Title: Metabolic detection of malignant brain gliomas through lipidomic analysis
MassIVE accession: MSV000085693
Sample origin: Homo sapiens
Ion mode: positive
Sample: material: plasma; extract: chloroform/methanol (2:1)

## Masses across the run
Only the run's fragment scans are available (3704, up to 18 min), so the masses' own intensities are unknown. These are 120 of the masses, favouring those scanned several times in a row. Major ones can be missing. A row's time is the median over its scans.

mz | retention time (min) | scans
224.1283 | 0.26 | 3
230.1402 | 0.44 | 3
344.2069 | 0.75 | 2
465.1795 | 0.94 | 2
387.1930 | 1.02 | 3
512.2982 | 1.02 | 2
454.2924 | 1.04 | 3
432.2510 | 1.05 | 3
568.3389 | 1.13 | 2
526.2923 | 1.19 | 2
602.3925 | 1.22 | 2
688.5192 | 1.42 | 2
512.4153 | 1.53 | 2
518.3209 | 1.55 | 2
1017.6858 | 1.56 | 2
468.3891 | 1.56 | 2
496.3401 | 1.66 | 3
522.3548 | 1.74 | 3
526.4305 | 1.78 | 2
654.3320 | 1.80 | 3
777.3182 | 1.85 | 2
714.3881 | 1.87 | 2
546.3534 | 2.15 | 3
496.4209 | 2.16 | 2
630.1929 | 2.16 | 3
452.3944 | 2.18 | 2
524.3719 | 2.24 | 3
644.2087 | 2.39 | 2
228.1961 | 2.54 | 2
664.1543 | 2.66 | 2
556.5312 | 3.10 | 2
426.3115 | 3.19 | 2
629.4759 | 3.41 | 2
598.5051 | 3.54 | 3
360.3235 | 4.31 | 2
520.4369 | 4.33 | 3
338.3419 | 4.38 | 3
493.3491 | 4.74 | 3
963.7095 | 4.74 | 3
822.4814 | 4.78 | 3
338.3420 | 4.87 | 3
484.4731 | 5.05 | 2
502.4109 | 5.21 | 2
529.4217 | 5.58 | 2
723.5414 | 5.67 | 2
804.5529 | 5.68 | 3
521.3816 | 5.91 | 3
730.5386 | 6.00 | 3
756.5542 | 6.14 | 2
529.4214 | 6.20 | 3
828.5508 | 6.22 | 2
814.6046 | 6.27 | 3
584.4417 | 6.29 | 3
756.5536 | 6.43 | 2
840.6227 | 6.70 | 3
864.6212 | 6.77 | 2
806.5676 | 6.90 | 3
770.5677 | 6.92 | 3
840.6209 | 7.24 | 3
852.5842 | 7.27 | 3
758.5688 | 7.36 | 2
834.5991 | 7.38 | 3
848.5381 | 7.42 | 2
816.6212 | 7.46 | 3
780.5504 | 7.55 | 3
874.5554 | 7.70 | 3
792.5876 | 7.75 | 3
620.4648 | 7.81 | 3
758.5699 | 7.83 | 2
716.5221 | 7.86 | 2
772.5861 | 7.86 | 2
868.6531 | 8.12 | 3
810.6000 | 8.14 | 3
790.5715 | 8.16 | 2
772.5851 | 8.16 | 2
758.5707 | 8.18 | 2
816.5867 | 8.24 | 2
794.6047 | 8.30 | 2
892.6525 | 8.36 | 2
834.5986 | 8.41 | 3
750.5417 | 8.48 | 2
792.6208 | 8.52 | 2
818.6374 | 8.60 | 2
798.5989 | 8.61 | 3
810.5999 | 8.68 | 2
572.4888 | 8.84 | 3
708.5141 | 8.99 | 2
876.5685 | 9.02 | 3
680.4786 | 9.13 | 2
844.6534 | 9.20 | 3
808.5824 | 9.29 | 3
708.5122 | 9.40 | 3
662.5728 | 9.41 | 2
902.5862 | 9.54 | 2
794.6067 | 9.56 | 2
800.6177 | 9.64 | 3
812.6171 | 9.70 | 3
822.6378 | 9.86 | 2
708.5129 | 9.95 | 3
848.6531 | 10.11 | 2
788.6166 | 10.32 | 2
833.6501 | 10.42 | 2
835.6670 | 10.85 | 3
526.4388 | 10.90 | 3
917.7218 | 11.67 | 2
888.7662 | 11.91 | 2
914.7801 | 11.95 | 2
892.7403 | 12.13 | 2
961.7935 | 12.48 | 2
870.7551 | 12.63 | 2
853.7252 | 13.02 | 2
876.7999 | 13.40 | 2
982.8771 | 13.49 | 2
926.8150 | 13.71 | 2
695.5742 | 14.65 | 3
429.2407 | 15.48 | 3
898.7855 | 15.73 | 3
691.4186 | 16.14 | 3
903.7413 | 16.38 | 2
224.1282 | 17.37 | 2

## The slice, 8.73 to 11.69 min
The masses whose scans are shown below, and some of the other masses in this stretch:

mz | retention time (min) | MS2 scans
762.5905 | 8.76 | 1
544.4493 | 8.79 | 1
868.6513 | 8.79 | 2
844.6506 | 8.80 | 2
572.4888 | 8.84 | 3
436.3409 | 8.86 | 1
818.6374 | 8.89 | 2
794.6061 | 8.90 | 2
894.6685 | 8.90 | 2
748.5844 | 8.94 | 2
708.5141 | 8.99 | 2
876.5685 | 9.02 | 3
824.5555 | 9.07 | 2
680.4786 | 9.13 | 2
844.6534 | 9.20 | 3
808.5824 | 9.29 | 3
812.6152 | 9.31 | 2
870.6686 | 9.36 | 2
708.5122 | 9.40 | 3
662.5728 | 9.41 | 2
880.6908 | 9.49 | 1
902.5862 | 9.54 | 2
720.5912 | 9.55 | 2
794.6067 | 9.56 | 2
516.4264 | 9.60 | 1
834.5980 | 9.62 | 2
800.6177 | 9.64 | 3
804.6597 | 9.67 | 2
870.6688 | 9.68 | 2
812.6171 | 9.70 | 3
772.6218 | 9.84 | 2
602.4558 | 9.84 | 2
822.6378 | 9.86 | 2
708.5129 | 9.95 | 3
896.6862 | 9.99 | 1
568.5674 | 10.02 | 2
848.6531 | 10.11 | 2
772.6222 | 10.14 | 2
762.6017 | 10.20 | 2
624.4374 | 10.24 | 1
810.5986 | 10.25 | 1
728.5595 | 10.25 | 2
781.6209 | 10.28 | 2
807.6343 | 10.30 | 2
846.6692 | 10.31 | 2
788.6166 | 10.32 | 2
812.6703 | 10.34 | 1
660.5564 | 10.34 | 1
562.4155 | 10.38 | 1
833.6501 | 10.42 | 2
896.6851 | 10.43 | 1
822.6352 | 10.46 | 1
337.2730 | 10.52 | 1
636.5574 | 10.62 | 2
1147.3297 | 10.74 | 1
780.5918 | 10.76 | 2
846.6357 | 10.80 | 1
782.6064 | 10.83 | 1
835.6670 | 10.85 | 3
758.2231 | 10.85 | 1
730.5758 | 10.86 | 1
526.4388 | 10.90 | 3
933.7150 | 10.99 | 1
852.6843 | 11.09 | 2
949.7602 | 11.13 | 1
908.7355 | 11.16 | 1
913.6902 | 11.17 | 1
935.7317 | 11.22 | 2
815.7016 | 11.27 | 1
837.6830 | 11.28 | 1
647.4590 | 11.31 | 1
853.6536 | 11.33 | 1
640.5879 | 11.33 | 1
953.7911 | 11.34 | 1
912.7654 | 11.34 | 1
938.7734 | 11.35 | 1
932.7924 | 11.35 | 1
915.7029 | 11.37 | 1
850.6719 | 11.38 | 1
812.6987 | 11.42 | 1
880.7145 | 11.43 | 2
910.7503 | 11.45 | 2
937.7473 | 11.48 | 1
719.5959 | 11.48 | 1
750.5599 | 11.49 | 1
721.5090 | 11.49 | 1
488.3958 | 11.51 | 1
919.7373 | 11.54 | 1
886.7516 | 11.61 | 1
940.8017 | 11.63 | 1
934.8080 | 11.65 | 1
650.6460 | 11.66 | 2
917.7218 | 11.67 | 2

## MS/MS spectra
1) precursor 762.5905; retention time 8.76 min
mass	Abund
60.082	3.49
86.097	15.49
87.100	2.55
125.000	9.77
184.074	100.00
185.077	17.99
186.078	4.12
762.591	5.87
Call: Probably PC 34:1, C42H82NO8P, as [M+H]+. The selected precursor is its M+2 isotope peak.

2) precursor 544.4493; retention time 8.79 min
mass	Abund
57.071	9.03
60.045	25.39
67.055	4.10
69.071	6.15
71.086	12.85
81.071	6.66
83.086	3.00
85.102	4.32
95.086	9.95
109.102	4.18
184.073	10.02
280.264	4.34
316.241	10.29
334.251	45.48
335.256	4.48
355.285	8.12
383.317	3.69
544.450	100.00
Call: Candidate ion formulas, none certain: C31H63NO4P+, score 0.81. The first would be C31H62NO4P as [M+H]+. Assuming C31H63NO4P+: fragment formulas: 334.251 C17H37NO3P+, 280.264 C18H34NO+, 184.073 C5H15NO4P+, 109.102 C8H13+, 95.086 C7H11+, 85.102 C6H13+, 83.086 C6H11+, 81.071 C6H9+, 71.086 C5H11+, 69.071 C5H9+, 67.055 C5H7+, 60.045 C2H6NO+, 57.071 C4H9+.

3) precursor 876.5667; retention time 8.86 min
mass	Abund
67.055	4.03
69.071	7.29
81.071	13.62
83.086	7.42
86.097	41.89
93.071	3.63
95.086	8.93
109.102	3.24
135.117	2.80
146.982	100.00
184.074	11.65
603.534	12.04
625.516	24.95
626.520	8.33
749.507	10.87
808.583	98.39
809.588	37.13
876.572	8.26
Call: By mass alone: 95.086 C7H11+, 86.097 C5H12N+, 83.086 C6H11+, 81.071 C6H9+, 69.071 C5H9+.

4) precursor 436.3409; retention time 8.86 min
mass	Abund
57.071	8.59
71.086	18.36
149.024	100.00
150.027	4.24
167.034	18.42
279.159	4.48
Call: Ion C26H46NO4+, likely [M+NH4]+ of C26H42O4; structure open. Likely class: Benzene and substituted derivatives.
Chance of each structure for C26H42O4 [M+NH4]+:
- 11% Dinonyl phthalate, CCCCCCCCCOC(=O)c1ccccc1C(=O)OCCCCCCCCC
- 5% Octyl decyl phthalate, CCCCCCCCCCOC(=O)c1ccccc1C(=O)OCCCCCCCC
- 4% 1-O-heptyl 2-O-undecyl benzene-1,2-dicarboxylate, CCCCCCCCCCCOC(=O)c1ccccc1C(=O)OCCCCCCC
- 3% bis(2-ethylheptyl) benzene-1,2-dicarboxylate, CCCCCC(CC)COC(=O)c1ccccc1C(=O)OCC(CC)CCCCC
- 77% none of these
Peak formulas, by exact mass:
- 57.071 C4H9+
- 71.086 C5H11+
- 149.024 C8H5O3+
- 167.034 C8H7O4+
- 279.159 C16H23O4+

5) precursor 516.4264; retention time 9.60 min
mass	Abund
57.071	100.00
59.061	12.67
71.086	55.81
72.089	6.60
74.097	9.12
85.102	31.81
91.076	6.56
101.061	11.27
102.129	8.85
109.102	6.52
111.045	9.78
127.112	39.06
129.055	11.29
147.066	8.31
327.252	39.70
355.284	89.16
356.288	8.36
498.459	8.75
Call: Ion C29H58NO6+, likely [M+NH4]+ of C29H54O6; structure open. Likely class: Glycerolipids.
Peak formulas, by exact mass:
- 57.071 C4H9+
- 71.086 C5H11+
- 85.102 C6H13+
- 91.076 C4H11O2+
- 101.061 C5H9O2+
- 109.102 C8H13+
- 111.045 C6H7O2+
- 127.112 C8H15O+
- 129.055 C6H9O3+
- 147.066 C6H11O4+
- 355.284 C21H39O4+

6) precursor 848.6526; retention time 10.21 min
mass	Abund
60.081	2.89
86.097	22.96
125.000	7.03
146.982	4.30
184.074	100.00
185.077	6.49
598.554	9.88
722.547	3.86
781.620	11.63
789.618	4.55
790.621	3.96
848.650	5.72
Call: Ion C50H91NO7P+, likely [M+H]+ of C50H90NO7P; structure open.
Peak formulas, by exact mass:
- 86.097 C5H12N+
- 125.000 C2H6O4P+
- 184.074 C5H15NO4P+
- 781.620 C49H84NO4P+•
- 789.618 C48H86O6P+
- 848.650 C50H91NO7P+ (precursor)

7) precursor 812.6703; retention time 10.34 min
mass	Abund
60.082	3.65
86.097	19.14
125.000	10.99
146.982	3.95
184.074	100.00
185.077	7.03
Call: Tentatively the lipid SM 42:3;O2 (C47H91N2O6P, [M+H]+). The selected precursor is its M+1 isotope peak.

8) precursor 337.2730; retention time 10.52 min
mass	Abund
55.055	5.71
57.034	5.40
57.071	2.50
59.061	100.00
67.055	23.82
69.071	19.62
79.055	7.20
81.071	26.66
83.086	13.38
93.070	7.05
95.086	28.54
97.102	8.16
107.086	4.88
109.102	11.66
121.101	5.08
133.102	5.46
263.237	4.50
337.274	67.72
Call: The ion is C21H37O3+. A better scan would help confirm this.
Peak formulas, by exact mass:
- 55.055 C4H7+
- 57.034 C3H5O+
- 67.055 C5H7+
- 69.071 C5H9+
- 79.055 C6H7+
- 81.071 C6H9+
- 83.086 C6H11+
- 93.070 C7H9+
- 95.086 C7H11+
- 97.102 C7H13+
- 107.086 C8H11+
- 109.102 C8H13+
- 121.101 C9H13+
- 133.102 C10H13+
- 263.237 C18H31O+
- 337.274 C21H37O3+ (precursor)

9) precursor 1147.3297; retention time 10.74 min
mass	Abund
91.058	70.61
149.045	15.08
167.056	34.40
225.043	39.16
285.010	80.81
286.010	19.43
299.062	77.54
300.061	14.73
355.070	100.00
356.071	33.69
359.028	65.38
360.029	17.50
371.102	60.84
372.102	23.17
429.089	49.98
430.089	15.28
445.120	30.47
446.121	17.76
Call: Likely siloxane background ion.

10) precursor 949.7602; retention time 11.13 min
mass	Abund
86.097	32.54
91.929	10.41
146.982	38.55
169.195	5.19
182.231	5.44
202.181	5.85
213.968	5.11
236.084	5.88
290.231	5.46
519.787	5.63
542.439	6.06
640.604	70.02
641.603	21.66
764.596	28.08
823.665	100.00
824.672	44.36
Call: Best ion formula, uncertain: C59H101N2O7+. Another ion of the same compound would help confirm this.
Peak formulas, by exact mass:
- 86.097 C5H12N+
- 202.181 C11H24NO2+
- 542.439 C38H56NO+
- 640.604 C43H78NO2+
- 764.596 C49H80O6+•
- 823.665 C56H87O4+
- 824.672 C56H88O4+•

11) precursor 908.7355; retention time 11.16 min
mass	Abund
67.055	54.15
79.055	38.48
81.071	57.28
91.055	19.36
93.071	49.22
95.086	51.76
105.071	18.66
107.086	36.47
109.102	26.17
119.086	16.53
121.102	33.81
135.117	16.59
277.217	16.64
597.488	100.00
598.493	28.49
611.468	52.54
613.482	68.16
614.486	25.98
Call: Best ion formula, uncertain: C57H98NO7+.
Peak formulas, by exact mass:
- 67.055 C5H7+
- 79.055 C6H7+
- 81.071 C6H9+
- 91.055 C7H7+
- 93.071 C7H9+
- 95.086 C7H11+
- 105.071 C8H9+
- 107.086 C8H11+
- 109.102 C8H13+
- 119.086 C9H11+
- 121.102 C9H13+
- 135.117 C10H15+
- 277.217 C18H29O2+
- 597.488 C39H65O4+
- 611.468 C39H63O5+
- 613.482 C39H65O5+

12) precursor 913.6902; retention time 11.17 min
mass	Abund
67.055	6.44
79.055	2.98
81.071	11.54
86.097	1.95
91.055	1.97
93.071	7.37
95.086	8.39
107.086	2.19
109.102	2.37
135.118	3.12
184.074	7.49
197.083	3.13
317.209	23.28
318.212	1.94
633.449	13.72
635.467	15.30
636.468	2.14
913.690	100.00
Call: By mass alone: 135.118 C10H15+, 109.102 C8H13+, 107.086 C8H11+, 95.086 C7H11+, 93.071 C7H9+, 91.055 C7H7+, 86.097 C5H12N+, 81.071 C6H9+, 79.055 C6H7+, 67.055 C5H7+.

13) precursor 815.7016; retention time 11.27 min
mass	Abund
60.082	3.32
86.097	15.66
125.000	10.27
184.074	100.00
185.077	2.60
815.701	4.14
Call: SM 42:1;O2, C47H95N2O6P, [M+H]+; sphingomyelin by its class-specific fragments.
Peak formulas, by exact mass:
- 86.097 C5H12N+
- 125.000 C2H6O4P+
- 184.074 C5H15NO4P+
- 815.701 C47H96N2O6P+ (precursor)

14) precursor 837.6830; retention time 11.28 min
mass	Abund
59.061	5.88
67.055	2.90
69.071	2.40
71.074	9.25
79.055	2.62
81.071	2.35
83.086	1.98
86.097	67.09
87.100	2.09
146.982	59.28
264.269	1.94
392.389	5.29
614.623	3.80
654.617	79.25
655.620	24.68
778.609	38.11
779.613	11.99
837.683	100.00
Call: Appears at about the same time as scan 13, and the two masses fit one molecule, C47H95N2O6P, as [M+H]+ there and [M+Na]+ here. Probably SM 42:1;O2, C47H95N2O6P, as [M+Na]+.
Peak formulas, by exact mass:
- 59.061 C2H7N2+
- 86.097 C5H12N+
- 146.982 C2H5NaO4P+
- 778.609 C44H86NNaO6P+
- 837.683 C47H95N2NaO6P+ (precursor)

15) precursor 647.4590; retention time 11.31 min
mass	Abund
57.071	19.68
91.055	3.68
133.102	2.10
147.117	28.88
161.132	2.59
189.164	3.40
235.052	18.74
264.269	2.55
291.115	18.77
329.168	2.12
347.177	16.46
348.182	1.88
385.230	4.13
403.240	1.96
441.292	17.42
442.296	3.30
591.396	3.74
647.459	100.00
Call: [M+H]+ of C42H63O3P; best candidate, uncertain: Irgafos 168, CC(C)(C)c1ccc(OP(Oc2ccc(C(C)(C)C)cc2C(C)(C)C)Oc2ccc(C(C)(C)C)cc2C(C)(C)C)c(C(C)(C)C)c1. Likely class: Benzene and substituted derivatives.
Chance of each structure for C42H63O3P [M+H]+:
- 51% Irgafos 168, CC(C)(C)c1ccc(OP(Oc2ccc(C(C)(C)C)cc2C(C)(C)C)Oc2ccc(C(C)(C)C)cc2C(C)(C)C)c(C(C)(C)C)c1
- 7% tris(3,5-ditert-butylphenyl) phosphite, CC(C)(C)c1cc(OP(Oc2cc(C(C)(C)C)cc(C(C)(C)C)c2)Oc2cc(C(C)(C)C)cc(C(C)(C)C)c2)cc(C(C)(C)C)c1
- 42% none of these
Peak formulas, by exact mass:
- 57.071 C4H9+
- 91.055 C7H7+
- 133.102 C10H13+
- 147.117 C11H15+
- 161.132 C12H17+
- 189.164 C14H21+
- 235.052 C12H12O3P+
- 291.115 C16H20O3P+
- 347.177 C20H28O3P+
- 403.240 C24H36O3P+
- 591.396 C38H56O3P+
- 647.459 C42H64O3P+ (precursor)

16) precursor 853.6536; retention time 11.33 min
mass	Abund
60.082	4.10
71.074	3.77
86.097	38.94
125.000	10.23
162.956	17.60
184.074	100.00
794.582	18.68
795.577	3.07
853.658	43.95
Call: Precursor loses C3H9N to 794.582. By mass alone: 86.097 C5H12N+.

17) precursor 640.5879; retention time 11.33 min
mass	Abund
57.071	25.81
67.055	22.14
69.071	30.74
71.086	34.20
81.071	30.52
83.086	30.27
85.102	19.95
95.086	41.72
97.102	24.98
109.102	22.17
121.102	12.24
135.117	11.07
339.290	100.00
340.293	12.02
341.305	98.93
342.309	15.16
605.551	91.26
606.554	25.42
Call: Level 3: DG 18:0_18:1 | C39H74O5 | [M+NH4]+.
Peak formulas, by exact mass:
- 57.071 C4H9+
- 67.055 C5H7+
- 69.071 C5H9+
- 71.086 C5H11+
- 81.071 C6H9+
- 83.086 C6H11+
- 85.102 C6H13+
- 95.086 C7H11+
- 97.102 C7H13+
- 109.102 C8H13+
- 121.102 C9H13+
- 135.117 C10H15+
- 339.290 C21H39O3+
- 341.305 C21H41O3+
- 605.551 C39H73O4+

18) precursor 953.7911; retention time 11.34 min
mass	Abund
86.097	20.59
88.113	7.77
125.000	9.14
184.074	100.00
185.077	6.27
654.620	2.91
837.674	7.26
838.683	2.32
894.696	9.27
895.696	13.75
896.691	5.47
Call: By mass alone: 88.113 C5H14N+, 86.097 C5H12N+.

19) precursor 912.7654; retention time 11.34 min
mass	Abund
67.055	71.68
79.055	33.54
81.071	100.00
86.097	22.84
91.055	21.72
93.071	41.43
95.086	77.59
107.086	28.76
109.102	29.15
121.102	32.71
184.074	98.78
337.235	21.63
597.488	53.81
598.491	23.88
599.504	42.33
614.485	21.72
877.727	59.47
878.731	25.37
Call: By mass alone: 121.102 C9H13+, 109.102 C8H13+, 107.086 C8H11+, 95.086 C7H11+, 93.071 C7H9+, 91.055 C7H7+, 86.097 C5H12N+, 81.071 C6H9+, 79.055 C6H7+, 67.055 C5H7+. Possible markers: 91.055 (benzyl or tropylium).

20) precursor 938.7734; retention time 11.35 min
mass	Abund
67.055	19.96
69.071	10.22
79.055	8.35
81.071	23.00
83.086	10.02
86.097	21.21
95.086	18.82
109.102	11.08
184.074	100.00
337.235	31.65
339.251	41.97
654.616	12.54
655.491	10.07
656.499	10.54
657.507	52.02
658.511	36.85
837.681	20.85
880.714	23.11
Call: By mass alone: 109.102 C8H13+, 95.086 C7H11+, 86.097 C5H12N+, 83.086 C6H11+, 81.071 C6H9+, 79.055 C6H7+, 69.071 C5H9+, 67.055 C5H7+.

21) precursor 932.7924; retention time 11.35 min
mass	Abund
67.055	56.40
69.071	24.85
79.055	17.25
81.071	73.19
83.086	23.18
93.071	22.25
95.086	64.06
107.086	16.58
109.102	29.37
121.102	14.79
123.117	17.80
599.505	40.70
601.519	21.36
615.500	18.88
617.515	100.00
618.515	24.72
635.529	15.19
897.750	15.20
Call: Best ion formula, uncertain: C57H106NO8+.
Peak formulas, by exact mass:
- 67.055 C5H7+
- 69.071 C5H9+
- 79.055 C6H7+
- 81.071 C6H9+
- 83.086 C6H11+
- 93.071 C7H9+
- 95.086 C7H11+
- 107.086 C8H11+
- 109.102 C8H13+
- 121.102 C9H13+
- 123.117 C9H15+
- 599.505 C39H67O4+
- 601.519 C39H69O4+
- 615.500 C39H67O5+
- 617.515 C39H69O5+
- 635.529 C39H71O6+

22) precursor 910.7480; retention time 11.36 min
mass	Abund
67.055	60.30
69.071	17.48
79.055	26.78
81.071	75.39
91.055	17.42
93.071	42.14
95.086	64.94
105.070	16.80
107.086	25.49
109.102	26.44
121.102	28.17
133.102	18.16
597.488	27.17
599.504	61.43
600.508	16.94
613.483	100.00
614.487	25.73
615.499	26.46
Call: Best ion formula, uncertain: C57H100NO7+.
Peak formulas, by exact mass:
- 67.055 C5H7+
- 69.071 C5H9+
- 79.055 C6H7+
- 81.071 C6H9+
- 91.055 C7H7+
- 93.071 C7H9+
- 95.086 C7H11+
- 105.070 C8H9+
- 107.086 C8H11+
- 109.102 C8H13+
- 121.102 C9H13+
- 133.102 C10H13+
- 597.488 C39H65O4+
- 599.504 C39H67O4+
- 613.483 C39H65O5+
- 615.499 C39H67O5+

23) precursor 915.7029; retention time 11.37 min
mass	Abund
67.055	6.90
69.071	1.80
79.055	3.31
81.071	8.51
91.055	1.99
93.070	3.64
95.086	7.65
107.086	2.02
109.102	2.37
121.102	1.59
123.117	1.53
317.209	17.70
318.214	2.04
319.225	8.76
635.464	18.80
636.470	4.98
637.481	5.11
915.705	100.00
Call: Ion C57H96NaO7+, likely [M+Na]+ of C57H96O7; structure open.
Peak formulas, by exact mass:
- 67.055 C5H7+
- 69.071 C5H9+
- 79.055 C6H7+
- 81.071 C6H9+
- 91.055 C7H7+
- 93.070 C7H9+
- 95.086 C7H11+
- 107.086 C8H11+
- 109.102 C8H13+
- 121.102 C9H13+
- 123.117 C9H15+
- 317.209 C18H30NaO3+
- 319.225 C18H32NaO3+
- 635.464 C39H64NaO5+
- 637.481 C39H66NaO5+
- 915.705 C57H96NaO7+ (precursor)

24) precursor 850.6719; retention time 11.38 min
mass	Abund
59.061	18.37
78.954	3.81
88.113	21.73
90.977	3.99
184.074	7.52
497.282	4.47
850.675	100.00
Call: Best ion formula, uncertain: C50H93NO7P+. A better scan would help confirm this.

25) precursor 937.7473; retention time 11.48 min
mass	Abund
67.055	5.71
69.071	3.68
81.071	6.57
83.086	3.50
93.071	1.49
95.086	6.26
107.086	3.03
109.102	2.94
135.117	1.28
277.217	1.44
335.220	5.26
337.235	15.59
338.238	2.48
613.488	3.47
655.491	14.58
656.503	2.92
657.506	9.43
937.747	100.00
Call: Best ion formula, uncertain: C57H102NaO8+.
Peak formulas, by exact mass:
- 67.055 C5H7+
- 69.071 C5H9+
- 81.071 C6H9+
- 83.086 C6H11+
- 93.071 C7H9+
- 95.086 C7H11+
- 107.086 C8H11+
- 109.102 C8H13+
- 135.117 C10H15+
- 335.220 C18H32NaO4+
- 337.235 C18H34NaO4+
- 613.488 C39H65O5+
- 655.491 C39H68NaO6+
- 657.506 C39H70NaO6+
- 937.747 C57H102NaO8+ (precursor)

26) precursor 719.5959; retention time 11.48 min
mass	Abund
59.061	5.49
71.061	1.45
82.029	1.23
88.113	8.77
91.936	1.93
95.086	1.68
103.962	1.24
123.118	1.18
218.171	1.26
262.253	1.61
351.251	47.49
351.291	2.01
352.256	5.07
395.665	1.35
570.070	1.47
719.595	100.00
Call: Best ion formula, uncertain: C46H80NaO4+. Another ion of the same compound would help confirm this.
Peak formulas, by exact mass:
- 351.251 C19H36NaO4+
- 351.291 C22H39O3+
- 719.595 C46H80NaO4+ (precursor)

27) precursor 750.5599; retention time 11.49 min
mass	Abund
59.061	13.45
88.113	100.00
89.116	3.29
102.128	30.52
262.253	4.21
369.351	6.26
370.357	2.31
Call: By mass alone: 102.128 C6H16N+, 88.113 C5H14N+, 59.061 C2H7N2+.

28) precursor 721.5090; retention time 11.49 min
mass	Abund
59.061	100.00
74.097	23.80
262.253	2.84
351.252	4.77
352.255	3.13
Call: By mass alone: 74.097 C4H12N+, 59.061 C2H7N2+.

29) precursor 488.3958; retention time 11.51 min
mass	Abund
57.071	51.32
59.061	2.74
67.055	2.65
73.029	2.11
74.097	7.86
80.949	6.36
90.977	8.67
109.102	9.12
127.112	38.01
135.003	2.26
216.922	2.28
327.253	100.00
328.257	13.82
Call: Best ion formula, uncertain: C27H54NO6+.
Peak formulas, by exact mass:
- 57.071 C4H9+
- 109.102 C8H13+
- 127.112 C8H15O+
- 327.253 C19H35O4+

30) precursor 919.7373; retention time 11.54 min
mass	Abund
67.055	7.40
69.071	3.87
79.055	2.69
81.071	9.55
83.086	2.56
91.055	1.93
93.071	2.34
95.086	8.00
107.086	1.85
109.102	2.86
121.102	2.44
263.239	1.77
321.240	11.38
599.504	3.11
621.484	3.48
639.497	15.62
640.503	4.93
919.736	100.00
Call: Best ion formula, uncertain: C57H100NaO7+.
Peak formulas, by exact mass:
- 67.055 C5H7+
- 69.071 C5H9+
- 79.055 C6H7+
- 81.071 C6H9+
- 83.086 C6H11+
- 91.055 C7H7+
- 93.071 C7H9+
- 95.086 C7H11+
- 107.086 C8H11+
- 109.102 C8H13+
- 121.102 C9H13+
- 263.239 C18H31O+
- 321.240 C18H34NaO3+
- 639.497 C39H68NaO5+
- 919.736 C57H100NaO7+ (precursor)

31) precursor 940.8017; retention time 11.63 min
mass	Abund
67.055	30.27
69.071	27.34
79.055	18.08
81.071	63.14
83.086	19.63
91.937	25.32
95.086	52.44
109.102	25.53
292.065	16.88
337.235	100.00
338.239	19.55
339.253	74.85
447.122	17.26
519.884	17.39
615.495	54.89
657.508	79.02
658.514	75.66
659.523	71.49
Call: By mass alone: 109.102 C8H13+, 95.086 C7H11+, 83.086 C6H11+, 81.071 C6H9+, 79.055 C6H7+, 69.071 C5H9+, 67.055 C5H7+.

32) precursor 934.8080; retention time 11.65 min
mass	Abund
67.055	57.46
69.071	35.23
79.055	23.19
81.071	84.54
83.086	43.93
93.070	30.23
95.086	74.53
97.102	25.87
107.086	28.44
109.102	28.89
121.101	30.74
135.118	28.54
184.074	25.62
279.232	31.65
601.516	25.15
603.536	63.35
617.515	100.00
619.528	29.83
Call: By mass alone: 135.118 C10H15+, 121.101 C9H13+, 109.102 C8H13+, 107.086 C8H11+, 97.102 C7H13+, 95.086 C7H11+, 93.070 C7H9+, 83.086 C6H11+, 81.071 C6H9+, 79.055 C6H7+, 69.071 C5H9+, 67.055 C5H7+.

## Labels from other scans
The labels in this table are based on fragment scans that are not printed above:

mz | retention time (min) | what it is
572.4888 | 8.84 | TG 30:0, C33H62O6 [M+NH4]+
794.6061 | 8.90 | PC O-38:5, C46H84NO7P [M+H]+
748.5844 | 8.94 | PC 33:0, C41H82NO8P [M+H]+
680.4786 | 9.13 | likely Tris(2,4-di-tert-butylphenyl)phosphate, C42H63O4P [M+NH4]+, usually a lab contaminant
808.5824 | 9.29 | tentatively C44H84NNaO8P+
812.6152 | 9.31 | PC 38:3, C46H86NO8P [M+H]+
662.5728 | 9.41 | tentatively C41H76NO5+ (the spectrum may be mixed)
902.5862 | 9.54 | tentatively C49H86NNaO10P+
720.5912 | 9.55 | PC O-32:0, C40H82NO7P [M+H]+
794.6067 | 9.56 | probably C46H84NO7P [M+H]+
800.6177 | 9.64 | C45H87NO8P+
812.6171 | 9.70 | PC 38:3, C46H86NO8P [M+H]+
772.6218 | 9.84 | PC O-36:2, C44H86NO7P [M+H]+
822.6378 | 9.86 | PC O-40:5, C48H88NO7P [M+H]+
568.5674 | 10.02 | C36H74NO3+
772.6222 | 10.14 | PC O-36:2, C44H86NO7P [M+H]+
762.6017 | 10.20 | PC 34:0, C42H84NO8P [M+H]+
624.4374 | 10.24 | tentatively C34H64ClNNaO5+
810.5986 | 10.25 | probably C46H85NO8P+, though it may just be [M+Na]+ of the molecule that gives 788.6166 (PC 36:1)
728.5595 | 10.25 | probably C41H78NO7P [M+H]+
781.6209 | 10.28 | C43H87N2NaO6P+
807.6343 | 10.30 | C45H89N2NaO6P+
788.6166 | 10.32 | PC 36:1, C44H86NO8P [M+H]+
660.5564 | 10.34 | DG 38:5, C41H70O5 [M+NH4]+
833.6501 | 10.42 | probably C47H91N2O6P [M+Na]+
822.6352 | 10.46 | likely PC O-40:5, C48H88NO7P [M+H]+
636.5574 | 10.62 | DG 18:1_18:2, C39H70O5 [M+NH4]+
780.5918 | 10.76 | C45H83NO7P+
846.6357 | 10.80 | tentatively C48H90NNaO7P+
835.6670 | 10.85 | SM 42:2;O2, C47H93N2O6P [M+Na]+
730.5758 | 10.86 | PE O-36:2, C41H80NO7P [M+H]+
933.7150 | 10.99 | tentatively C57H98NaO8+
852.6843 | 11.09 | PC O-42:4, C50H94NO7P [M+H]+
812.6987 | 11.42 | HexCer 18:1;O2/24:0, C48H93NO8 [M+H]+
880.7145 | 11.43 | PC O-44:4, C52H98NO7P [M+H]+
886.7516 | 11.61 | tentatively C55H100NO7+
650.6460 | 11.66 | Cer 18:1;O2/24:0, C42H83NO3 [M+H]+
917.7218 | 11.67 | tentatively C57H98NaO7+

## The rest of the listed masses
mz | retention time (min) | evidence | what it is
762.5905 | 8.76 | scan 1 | perhaps an isotope peak of C42H83NO8P+
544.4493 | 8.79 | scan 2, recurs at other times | unlabelled (perhaps background, or a peak's tail)
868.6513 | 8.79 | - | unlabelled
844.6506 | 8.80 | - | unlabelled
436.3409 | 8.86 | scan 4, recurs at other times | probably C26H42O4 [M+NH4]+ (perhaps background, or a peak's tail)
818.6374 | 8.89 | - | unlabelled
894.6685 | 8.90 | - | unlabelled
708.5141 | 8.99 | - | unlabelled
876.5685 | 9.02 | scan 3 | unlabelled
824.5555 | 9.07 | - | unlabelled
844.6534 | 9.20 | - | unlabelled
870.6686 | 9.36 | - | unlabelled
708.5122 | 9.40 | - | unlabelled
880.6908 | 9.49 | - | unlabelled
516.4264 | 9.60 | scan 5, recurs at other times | probably C29H54O6 [M+NH4]+ (perhaps background, or a peak's tail)
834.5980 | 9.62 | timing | probably [M+Na]+ of the molecule that gives 812.6171 (PC 38:3)
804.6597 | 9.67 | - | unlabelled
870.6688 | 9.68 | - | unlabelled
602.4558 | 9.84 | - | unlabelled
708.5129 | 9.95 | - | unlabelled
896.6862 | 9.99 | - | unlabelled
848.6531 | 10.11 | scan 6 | probably C50H90NO7P [M+H]+
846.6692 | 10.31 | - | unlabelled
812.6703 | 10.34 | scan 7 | perhaps an isotope peak of C47H92N2O6P+
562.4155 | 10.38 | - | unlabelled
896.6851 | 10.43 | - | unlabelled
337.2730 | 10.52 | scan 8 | probably C21H37O3+
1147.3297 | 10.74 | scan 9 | probably a siloxane background ion
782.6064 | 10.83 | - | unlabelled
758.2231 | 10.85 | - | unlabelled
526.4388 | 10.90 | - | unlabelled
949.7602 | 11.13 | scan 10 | tentatively C59H101N2O7+
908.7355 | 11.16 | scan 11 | tentatively C57H98NO7+
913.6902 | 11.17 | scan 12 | unlabelled
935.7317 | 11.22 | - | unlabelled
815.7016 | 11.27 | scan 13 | SM 42:1;O2, C47H95N2O6P [M+H]+
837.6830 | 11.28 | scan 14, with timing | probably [M+Na]+ of the molecule that gives 815.7016 (SM 42:1;O2)
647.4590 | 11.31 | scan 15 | tentatively Irgafos 168, C42H63O3P [M+H]+, usually a lab contaminant
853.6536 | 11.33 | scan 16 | unlabelled
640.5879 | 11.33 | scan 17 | DG 18:0_18:1, C39H74O5 [M+NH4]+
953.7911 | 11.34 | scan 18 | unlabelled
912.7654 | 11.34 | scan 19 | unlabelled
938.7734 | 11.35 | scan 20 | unlabelled
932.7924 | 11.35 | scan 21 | tentatively C57H106NO8+
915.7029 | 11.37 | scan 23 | probably C57H96O7 [M+Na]+
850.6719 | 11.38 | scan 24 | tentatively C50H93NO7P+
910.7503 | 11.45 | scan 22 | tentatively C57H100NO7+
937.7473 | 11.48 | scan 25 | tentatively C57H102NaO8+
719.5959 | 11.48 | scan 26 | tentatively C46H80NaO4+
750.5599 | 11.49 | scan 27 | unlabelled
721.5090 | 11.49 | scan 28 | unlabelled
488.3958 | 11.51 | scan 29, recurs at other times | tentatively C27H54NO6+ (perhaps background, or a peak's tail)
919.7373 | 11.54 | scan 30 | tentatively C57H100NaO7+
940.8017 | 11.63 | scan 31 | unlabelled
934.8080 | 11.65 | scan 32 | unlabelled

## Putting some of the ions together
- At 9.70 min, 2 masses probably come from one molecule, PC 38:3 (C46H86NO8P): 812.6171 [M+H]+ and 834.5980 [M+Na]+.
- At 11.27 min, 2 masses probably come from one molecule, SM 42:1;O2 (C47H95N2O6P): 815.7016 [M+H]+ and 837.6830 [M+Na]+.